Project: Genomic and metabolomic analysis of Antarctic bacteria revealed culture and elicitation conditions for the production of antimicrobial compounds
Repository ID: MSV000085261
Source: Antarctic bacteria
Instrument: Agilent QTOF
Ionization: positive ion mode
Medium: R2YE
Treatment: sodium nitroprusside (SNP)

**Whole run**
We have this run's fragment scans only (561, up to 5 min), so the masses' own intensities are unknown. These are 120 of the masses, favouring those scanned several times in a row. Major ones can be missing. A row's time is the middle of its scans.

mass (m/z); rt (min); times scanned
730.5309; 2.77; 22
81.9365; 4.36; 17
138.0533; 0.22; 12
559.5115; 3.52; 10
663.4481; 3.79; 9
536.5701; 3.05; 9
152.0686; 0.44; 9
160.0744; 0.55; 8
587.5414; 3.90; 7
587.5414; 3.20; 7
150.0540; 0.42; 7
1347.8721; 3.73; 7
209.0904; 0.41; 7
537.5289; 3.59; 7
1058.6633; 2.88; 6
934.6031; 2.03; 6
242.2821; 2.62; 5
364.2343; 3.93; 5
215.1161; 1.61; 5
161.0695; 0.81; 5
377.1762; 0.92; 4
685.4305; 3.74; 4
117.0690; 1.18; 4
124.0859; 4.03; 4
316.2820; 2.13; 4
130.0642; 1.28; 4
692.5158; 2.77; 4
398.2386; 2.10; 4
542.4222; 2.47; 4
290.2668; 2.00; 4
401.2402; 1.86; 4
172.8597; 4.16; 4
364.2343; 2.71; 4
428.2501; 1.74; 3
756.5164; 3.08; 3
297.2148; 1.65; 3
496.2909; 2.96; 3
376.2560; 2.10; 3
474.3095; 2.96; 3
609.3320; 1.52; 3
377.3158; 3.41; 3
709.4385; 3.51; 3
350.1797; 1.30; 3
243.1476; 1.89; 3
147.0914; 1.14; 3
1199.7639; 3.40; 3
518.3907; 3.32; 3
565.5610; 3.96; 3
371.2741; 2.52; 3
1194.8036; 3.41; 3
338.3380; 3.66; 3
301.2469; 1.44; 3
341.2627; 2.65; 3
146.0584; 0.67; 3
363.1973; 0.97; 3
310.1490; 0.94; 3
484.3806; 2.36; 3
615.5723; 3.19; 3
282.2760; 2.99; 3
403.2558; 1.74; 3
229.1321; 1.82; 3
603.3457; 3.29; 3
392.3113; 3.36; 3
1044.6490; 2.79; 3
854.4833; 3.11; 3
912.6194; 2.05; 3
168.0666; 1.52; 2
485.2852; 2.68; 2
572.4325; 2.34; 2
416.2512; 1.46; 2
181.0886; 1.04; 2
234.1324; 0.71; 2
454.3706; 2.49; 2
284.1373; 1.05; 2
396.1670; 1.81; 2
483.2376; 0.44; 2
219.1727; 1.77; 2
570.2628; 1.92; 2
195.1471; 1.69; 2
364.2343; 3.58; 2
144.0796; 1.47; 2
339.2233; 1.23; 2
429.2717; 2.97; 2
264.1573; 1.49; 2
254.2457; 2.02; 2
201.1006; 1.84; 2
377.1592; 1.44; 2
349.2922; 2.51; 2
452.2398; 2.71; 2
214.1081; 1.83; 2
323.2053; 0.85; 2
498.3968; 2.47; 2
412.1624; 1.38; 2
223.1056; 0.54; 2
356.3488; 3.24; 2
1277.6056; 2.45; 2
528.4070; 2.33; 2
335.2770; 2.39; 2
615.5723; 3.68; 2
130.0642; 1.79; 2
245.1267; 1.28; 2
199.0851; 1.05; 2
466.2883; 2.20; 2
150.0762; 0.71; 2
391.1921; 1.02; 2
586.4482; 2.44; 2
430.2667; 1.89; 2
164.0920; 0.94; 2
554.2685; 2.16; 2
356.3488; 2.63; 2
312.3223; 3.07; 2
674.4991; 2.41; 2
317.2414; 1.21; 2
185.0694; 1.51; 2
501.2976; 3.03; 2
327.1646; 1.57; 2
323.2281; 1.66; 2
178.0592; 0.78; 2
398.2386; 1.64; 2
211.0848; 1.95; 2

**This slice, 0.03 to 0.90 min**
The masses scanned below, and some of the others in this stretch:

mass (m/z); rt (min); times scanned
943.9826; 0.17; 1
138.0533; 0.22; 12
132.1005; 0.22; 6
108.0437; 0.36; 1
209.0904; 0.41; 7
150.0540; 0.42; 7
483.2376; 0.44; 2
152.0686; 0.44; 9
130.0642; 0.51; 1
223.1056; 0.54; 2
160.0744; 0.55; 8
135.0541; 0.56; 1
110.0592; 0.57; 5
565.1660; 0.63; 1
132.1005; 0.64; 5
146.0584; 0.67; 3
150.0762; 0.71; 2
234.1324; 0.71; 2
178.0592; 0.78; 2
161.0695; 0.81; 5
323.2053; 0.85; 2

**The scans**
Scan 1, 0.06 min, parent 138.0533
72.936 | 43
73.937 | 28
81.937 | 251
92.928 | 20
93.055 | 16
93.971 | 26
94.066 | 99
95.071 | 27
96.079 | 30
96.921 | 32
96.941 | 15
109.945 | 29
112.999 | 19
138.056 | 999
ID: Composition C7H8NO2+; not identified further. This scan alone may not settle the call.

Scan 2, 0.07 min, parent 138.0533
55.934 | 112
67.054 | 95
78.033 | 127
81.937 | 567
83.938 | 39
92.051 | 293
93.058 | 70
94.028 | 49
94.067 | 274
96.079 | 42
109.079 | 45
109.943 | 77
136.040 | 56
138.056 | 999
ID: Neutral losses: C2H4O2 to 78.033.

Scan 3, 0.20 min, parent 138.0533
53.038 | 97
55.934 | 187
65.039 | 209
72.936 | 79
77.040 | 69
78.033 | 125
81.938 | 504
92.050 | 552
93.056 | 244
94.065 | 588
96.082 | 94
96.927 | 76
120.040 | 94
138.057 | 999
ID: Neutral losses: C2H4O2 to 78.033. Small ions: 94.065 C6H8N+, 65.039 C5H5+.

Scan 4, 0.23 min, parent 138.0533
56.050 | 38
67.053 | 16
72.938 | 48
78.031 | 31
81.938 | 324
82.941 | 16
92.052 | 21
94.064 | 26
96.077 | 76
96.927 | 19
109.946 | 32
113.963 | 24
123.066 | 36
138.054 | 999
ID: Composition C7H8NO2+; not identified further. This scan alone may not settle the call.

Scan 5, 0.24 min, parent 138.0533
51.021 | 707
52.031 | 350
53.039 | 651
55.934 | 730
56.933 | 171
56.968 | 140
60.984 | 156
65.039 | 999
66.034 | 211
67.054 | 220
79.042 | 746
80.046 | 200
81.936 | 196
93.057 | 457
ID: [M]+ of C7H8NO2; best candidate, uncertain: Trigonelline, C[n+]1cccc(C(=O)[O-])c1. This scan alone may not settle the call.
Possible structures (probability): 54% Trigonelline, C[n+]1cccc(C(=O)[O-])c1 as [M]+ | 7% Homarine, C[n+]1ccccc1C(=O)[O-] as [M+H]+ | 39% other
Peak formulas, by exact mass: 51.021 = C4H3+ loss of C3H5NO2 | 53.039 = C4H5+ loss of C3H3NO2 | 65.039 = C5H5+ loss of C2H3NO2 | 66.034 = C4H4N+ loss of C3H4O2 | 67.054 = C5H7+ loss of C2HNO2

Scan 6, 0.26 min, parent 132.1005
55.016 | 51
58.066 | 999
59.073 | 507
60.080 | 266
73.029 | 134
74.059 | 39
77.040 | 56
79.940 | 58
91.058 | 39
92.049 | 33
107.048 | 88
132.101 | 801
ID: Likely formula C6H13NO2 ([M+H]+, ion C6H14NO2+).
Possible structures for C6H13NO2 [M+H]+ (probability): 56% Beta-alanine betaine, C[N+](C)(C)CCC(=O)[O-] | 44% other
Peak formulas, by exact mass: 58.066 = C3H8N+ loss of C3H6O2 | 60.080 = C3H10N+ loss of C3H4O2 | 73.029 = C3H5O2+ loss of C3H9N | 132.101 = precursor

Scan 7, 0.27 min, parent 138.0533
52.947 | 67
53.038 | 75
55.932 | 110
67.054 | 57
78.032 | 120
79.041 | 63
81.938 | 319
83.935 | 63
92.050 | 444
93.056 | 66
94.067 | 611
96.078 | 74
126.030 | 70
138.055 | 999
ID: Composition C7H8NO2+; not identified further.

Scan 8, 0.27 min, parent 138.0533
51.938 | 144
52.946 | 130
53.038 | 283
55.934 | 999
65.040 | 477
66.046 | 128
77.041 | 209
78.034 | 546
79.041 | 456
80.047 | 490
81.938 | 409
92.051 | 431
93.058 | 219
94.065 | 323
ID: Composition C7H8NO2+; not identified further.

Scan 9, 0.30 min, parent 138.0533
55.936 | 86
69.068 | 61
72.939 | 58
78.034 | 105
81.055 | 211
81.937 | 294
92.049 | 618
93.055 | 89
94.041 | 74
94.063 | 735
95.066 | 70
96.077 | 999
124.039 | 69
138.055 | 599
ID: Composition C7H8NO2+; not identified further. This scan alone may not settle the call.

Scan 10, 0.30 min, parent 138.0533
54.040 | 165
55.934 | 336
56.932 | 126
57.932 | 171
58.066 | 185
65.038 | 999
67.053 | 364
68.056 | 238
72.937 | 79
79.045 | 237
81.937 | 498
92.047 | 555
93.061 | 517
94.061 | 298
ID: Composition C7H8NO2+; not identified further.

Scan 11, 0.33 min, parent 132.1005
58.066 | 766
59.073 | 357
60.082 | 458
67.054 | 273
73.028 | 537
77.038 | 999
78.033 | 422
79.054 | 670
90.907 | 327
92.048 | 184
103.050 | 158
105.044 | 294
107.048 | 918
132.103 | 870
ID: Neutral losses: C3H9N to 73.028. Small ions: 73.028 C3H5O2+, 58.066 C3H8N+.

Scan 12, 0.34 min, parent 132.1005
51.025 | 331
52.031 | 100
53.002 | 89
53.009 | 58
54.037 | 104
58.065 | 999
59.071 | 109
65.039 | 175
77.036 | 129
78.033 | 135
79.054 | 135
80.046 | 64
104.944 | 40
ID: Likely formula C6H13NO2 ([M+H]+, ion C6H14NO2+).
Possible structures for C6H13NO2 [M+H]+ (probability): 10% Alanine betaine, CC(C(=O)[O-])[N+](C)(C)C | 90% other
Peak formulas, by exact mass: 53.002 = C3HO+ | 58.065 = C3H8N+ loss of C3H6O2 | 65.039 = C5H5+ | 79.054 = C6H7+ loss of 2 H2O + NH3

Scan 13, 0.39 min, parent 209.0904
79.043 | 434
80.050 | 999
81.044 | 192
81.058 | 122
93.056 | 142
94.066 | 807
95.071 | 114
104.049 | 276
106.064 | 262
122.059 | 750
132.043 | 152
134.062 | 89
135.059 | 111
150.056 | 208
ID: Ion formula probably C10H13N2O3+.
Peak formulas, by exact mass: 80.050 = C5H6N+ loss of C5H7NO3 | 81.044 = C4H5N2+ loss of C6H8O3 | 94.066 = C6H8N+ loss of C4H5NO3 | 104.049 = C7H6N+ loss of C3H7NO3 | 106.064 = C7H8N+ loss of C3H5NO3 | 122.059 = C7H8NO+ loss of C3H5NO2 | 132.043 = C8H6NO+ loss of C2H7NO2 | 150.056 = C8H8NO2+ loss of C2H5NO

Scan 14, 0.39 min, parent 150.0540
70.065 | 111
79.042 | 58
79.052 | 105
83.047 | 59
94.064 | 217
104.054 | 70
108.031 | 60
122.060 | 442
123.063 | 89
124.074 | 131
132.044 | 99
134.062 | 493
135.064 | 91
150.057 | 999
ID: Neutral losses: H2O to 132.044, CO to 122.060. Small ions: 70.065 C4H8N+. Commonly read as 70.065 (proline immonium), though other structures fit.

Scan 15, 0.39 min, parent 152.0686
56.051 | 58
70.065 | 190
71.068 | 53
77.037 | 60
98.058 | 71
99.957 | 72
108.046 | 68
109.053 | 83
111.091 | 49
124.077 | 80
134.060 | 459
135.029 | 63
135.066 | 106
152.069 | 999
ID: Ion formula probably C8H10NO2+.
Peak formulas, by exact mass: 70.065 = C4H8N+ loss of C4H2O2 | 77.037 = C6H5+ loss of C2H5NO2 | 124.077 = C7H10NO+ loss of CO | 134.060 = C8H8NO+ loss of H2O | 152.069 = precursor

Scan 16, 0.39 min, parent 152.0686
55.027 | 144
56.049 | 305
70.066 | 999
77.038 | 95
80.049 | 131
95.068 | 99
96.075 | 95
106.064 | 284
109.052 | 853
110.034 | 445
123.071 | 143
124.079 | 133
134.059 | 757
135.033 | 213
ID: Ion formula probably C6H11NNaO2+.

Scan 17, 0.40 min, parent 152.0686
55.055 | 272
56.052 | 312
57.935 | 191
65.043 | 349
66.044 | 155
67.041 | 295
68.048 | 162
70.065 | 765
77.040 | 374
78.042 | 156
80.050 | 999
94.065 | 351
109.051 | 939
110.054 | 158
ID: Ion formula probably C8H10NO2+.
Peak formulas, by exact mass: 55.055 = C4H7+ loss of C4H3NO2 | 68.048 = C4H6N+ loss of C4H4O2 | 70.065 = C4H8N+ loss of C4H2O2 | 77.040 = C6H5+ loss of C2H5NO2 | 80.050 = C5H6N+ loss of C3H4O2 | 94.065 = C6H8N+ loss of C2H2O2

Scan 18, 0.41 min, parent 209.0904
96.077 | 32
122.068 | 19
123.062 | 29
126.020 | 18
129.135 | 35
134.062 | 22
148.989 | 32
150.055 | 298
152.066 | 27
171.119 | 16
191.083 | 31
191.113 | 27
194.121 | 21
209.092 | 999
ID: Ion formula probably C10H13N2O3+.
Peak formulas, by exact mass: 126.020 = C5H4NO3+ loss of C5H9N | 150.055 = C8H8NO2+ loss of C2H5NO | 191.083 = C10H11N2O2+ loss of H2O | 209.092 = precursor

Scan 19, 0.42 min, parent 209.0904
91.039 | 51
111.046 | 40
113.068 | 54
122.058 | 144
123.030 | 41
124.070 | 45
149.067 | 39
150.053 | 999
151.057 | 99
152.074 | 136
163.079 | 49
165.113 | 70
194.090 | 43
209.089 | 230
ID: Composition C10H13N2O3+; not identified further. This scan alone may not settle the call.
Peak formulas, by exact mass: 91.039 = C3H7O3+ loss of C7H6N2 | 150.053 = C8H8NO2+ loss of C2H5NO

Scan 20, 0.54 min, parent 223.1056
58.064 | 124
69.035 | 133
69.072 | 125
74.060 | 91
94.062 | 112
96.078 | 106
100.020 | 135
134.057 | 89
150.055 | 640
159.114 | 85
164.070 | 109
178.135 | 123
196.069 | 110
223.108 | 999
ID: Neutral losses: C5H7NO3 to 94.062. Small ions: 74.060 C3H8NO+, 69.035 C4H5O+, 58.064 C3H8N+. Formula candidates: C11H15N2O3+, score 0.09.

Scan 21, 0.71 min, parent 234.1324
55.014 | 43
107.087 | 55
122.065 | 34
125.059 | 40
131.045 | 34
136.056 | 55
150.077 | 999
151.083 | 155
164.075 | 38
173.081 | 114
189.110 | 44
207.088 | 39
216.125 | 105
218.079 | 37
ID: Likely formula C11H15N5O ([M+H]+, ion C11H16N5O+). This scan alone may not settle the call.
Possible structures for C11H15N5O [M+H]+ (probability): 29% 2-methyl-4-[(9-methylpurin-6-yl)amino]but-2-en-1-ol, CC(=CCNc1ncnc2c1ncn2C)CO | 4% 2-methyl-4-[(7-methylpurin-6-yl)amino]but-2-en-1-ol, CC(=CCNc1ncnc2ncn(C)c12)CO | 4% CC(=CCNc1ncn(C)c2ncnc1-2)CO (in silico) | 63% other
Peak formulas, by exact mass: 107.087 = C8H11+ loss of C3H5N5O | 150.077 = C6H8N5+ loss of C5H8O | 173.081 = C9H9N4+ loss of C2H7NO | 216.125 = C11H14N5+ loss of H2O

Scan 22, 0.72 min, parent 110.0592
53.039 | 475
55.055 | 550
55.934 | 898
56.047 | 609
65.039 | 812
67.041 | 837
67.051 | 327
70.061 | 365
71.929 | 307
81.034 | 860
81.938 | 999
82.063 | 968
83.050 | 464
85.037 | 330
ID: Ion formula probably C6H8NO+.
Possible structures for C6H9NO2 [M+H-H2O]+ (probability): 10% 2-Azabicyclo[2.1.1]hexane-1-carboxylic acid, O=C(O)C12CC(CN1)C2 | 90% other
Peak formulas, by exact mass: 53.039 = C4H5+ loss of C2H3NO | 55.055 = C4H7+ loss of C2HNO | 65.039 = C5H5+ loss of CH3NO | 81.034 = C5H5O+ loss of CH3N | 82.063 = C5H8N+ loss of CO | 83.050 = C5H7O+ loss of HCN

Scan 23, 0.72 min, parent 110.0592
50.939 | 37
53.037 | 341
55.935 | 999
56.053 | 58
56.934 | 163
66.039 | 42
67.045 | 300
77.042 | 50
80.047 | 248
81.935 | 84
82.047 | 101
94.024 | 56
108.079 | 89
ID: Composition C6H8NO+; not identified further. Some main peaks are unassigned, so the spectrum may be mixed.

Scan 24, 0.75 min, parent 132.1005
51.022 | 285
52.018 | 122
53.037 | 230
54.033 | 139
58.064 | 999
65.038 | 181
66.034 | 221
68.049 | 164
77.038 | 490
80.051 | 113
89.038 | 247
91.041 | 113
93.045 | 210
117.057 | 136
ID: Composition C6H14NO2+; not identified further.
Peak formulas, by exact mass: 51.022 = C4H3+ | 52.018 = C3H2N+ | 53.037 = C4H5+ | 54.033 = C3H4N+ | 58.064 = C3H8N+ loss of C3H6O2 | 65.038 = C5H5+ | 66.034 = C4H4N+ | 68.049 = C4H6N+

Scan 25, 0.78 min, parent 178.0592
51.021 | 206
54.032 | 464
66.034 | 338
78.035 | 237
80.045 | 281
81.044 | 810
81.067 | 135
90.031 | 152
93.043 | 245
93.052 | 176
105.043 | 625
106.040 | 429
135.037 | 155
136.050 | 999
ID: Likely formula C8H7N3O2 ([M+H]+, ion C8H8N3O2+). This scan alone may not settle the call.
Peak formulas, by exact mass: 51.021 = C4H3+ loss of C4H5N3O2 | 54.032 = C3H4N+ loss of C5H4N2O2 | 66.034 = C4H4N+ loss of C4H4N2O2 | 78.035 = C5H4N+ loss of C3H4N2O2 | 81.044 = C4H5N2+ loss of C4H3NO2 | 93.043 = C5H5N2+ loss of C3H3NO2 | 105.043 = C6H5N2+ loss of C2H3NO2 | 106.040 = C5H4N3+ loss of C3H4O2 | 136.050 = C6H6N3O+ loss of C2H2O

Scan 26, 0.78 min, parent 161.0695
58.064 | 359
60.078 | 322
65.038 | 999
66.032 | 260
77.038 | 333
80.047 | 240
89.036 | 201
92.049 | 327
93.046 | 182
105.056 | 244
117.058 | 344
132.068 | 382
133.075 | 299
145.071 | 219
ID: Ion formula probably C9H9N2O+.
Possible structures for C9H8N2O [M+H]+ (probability): 39% 1H-1,4-benzodiazepin-3-ol, OC1=CNc2ccccc2C=N1 | 4% 4-(Imidazol-1-yl)phenol, Oc1ccc(-n2ccnc2)cc1 | 57% other
Peak formulas, by exact mass: 65.038 = C5H5+ loss of C4H4N2O | 66.032 = C4H4N+ loss of C5H5NO | 77.038 = C6H5+ loss of C3H4N2O | 92.049 = C6H6N+ loss of C3H3NO | 133.075 = C8H9N2+ loss of CO

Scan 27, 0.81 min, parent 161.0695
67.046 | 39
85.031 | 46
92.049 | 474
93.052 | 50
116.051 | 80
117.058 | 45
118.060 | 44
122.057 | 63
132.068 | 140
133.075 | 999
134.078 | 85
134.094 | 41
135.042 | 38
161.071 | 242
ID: Likely formula C9H8N2O ([M+H]+, ion C9H9N2O+).
Possible structures for C9H8N2O [M+H]+ (probability): 46% 5-methyl-1H-1,6-naphthyridin-2-one, Cc1nccc2[nH]c(=O)ccc12 | 8% 3-methyl-1H-quinoxalin-2-one, Cc1nc2ccccc2[nH]c1=O | 46% other
Peak formulas, by exact mass: 92.049 = C6H6N+ loss of C3H3NO | 133.075 = C8H9N2+ loss of CO | 161.071 = precursor

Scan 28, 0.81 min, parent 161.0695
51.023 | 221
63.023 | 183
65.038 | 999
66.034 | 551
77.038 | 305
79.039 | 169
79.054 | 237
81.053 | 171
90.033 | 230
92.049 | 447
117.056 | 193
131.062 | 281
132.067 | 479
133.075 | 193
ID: Ion formula probably C9H9N2O+.
Peak formulas, by exact mass: 51.023 = C4H3+ loss of C5H6N2O | 63.023 = C5H3+ loss of C4H6N2O | 65.038 = C5H5+ loss of C4H4N2O | 66.034 = C4H4N+ loss of C5H5NO | 77.038 = C6H5+ loss of C3H4N2O | 79.054 = C6H7+ loss of C3H2N2O | 90.033 = C6H4N+ loss of C3H5NO | 92.049 = C6H6N+ loss of C3H3NO | 133.075 = C8H9N2+ loss of CO

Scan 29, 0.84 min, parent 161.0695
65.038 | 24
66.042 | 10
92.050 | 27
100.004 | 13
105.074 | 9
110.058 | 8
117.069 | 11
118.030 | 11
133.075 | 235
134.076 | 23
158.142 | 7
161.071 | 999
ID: Likely formula C9H8N2O ([M+H]+, ion C9H9N2O+).
Possible structures for C9H8N2O [M+H]+ (probability): 41% 3-methyl-1H-quinoxalin-2-one, Cc1nc2ccccc2[nH]c1=O | 59% other
Peak formulas, by exact mass: 65.038 = C5H5+ loss of C4H4N2O | 92.050 = C6H6N+ loss of C3H3NO | 118.030 = C7H4NO+ loss of C2H5N | 133.075 = C8H9N2+ loss of CO | 161.071 = precursor

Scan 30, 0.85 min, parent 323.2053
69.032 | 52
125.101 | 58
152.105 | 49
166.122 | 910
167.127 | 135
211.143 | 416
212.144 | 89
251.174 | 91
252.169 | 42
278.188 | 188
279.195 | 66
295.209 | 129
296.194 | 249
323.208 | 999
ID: Neutral losses: HCN to 296.194, CO to 295.209. Formula candidates: C16H27N4O3+, score 0.15.

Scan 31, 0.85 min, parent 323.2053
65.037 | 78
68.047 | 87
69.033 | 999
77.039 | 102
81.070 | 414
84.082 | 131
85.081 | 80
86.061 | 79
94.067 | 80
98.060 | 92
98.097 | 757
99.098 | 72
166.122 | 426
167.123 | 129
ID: Small ions: 98.097 C6H12N+, 86.061 C4H8NO+, 84.082 C5H10N+, 81.070 C6H9+, 77.039 C6H5+. Formula candidates: C16H27N4O3+, score 0.11.

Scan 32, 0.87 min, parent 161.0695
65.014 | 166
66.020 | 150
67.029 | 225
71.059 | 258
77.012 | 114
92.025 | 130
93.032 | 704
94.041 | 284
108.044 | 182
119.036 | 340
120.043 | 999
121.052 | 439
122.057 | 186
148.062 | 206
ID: Ion formula probably C9H9N2O+. This scan alone may not settle the call.
Peak formulas, by exact mass: 65.014 = C3HN2+ loss of C6H8O | 67.029 = C3H3N2+ loss of C6H6O | 77.012 = C4HN2+ loss of C5H8O | 93.032 = C6H5O+ loss of C3H4N2 | 108.044 = C6H6NO+ loss of C3H3N | 120.043 = C7H6NO+ loss of C2H3N

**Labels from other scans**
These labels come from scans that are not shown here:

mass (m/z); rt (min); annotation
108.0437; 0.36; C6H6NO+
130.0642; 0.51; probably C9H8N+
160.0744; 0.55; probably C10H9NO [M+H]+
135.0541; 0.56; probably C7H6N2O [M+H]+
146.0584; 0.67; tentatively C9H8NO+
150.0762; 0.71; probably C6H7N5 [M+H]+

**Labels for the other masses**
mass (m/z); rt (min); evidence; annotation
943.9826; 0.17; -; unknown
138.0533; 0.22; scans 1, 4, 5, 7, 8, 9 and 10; tentatively Trigonelline, C7H8NO2 [M]+
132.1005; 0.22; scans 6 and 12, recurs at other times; probably C6H13NO2 [M+H]+ (perhaps background, or a peak's tail)
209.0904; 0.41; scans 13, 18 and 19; tentatively C10H13N2O3+
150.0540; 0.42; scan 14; unknown
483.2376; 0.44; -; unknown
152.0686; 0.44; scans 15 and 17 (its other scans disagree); tentatively C8H10NO2+
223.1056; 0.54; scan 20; unknown
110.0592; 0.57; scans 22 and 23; tentatively C6H8NO+
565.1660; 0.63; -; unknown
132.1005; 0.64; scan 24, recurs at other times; C6H14NO2+ (perhaps background, or a peak's tail)
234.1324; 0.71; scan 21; probably C11H15N5O [M+H]+
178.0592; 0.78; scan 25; probably C8H7N3O2 [M+H]+
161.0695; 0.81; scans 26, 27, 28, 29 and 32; probably C9H8N2O [M+H]+
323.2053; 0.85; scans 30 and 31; unknown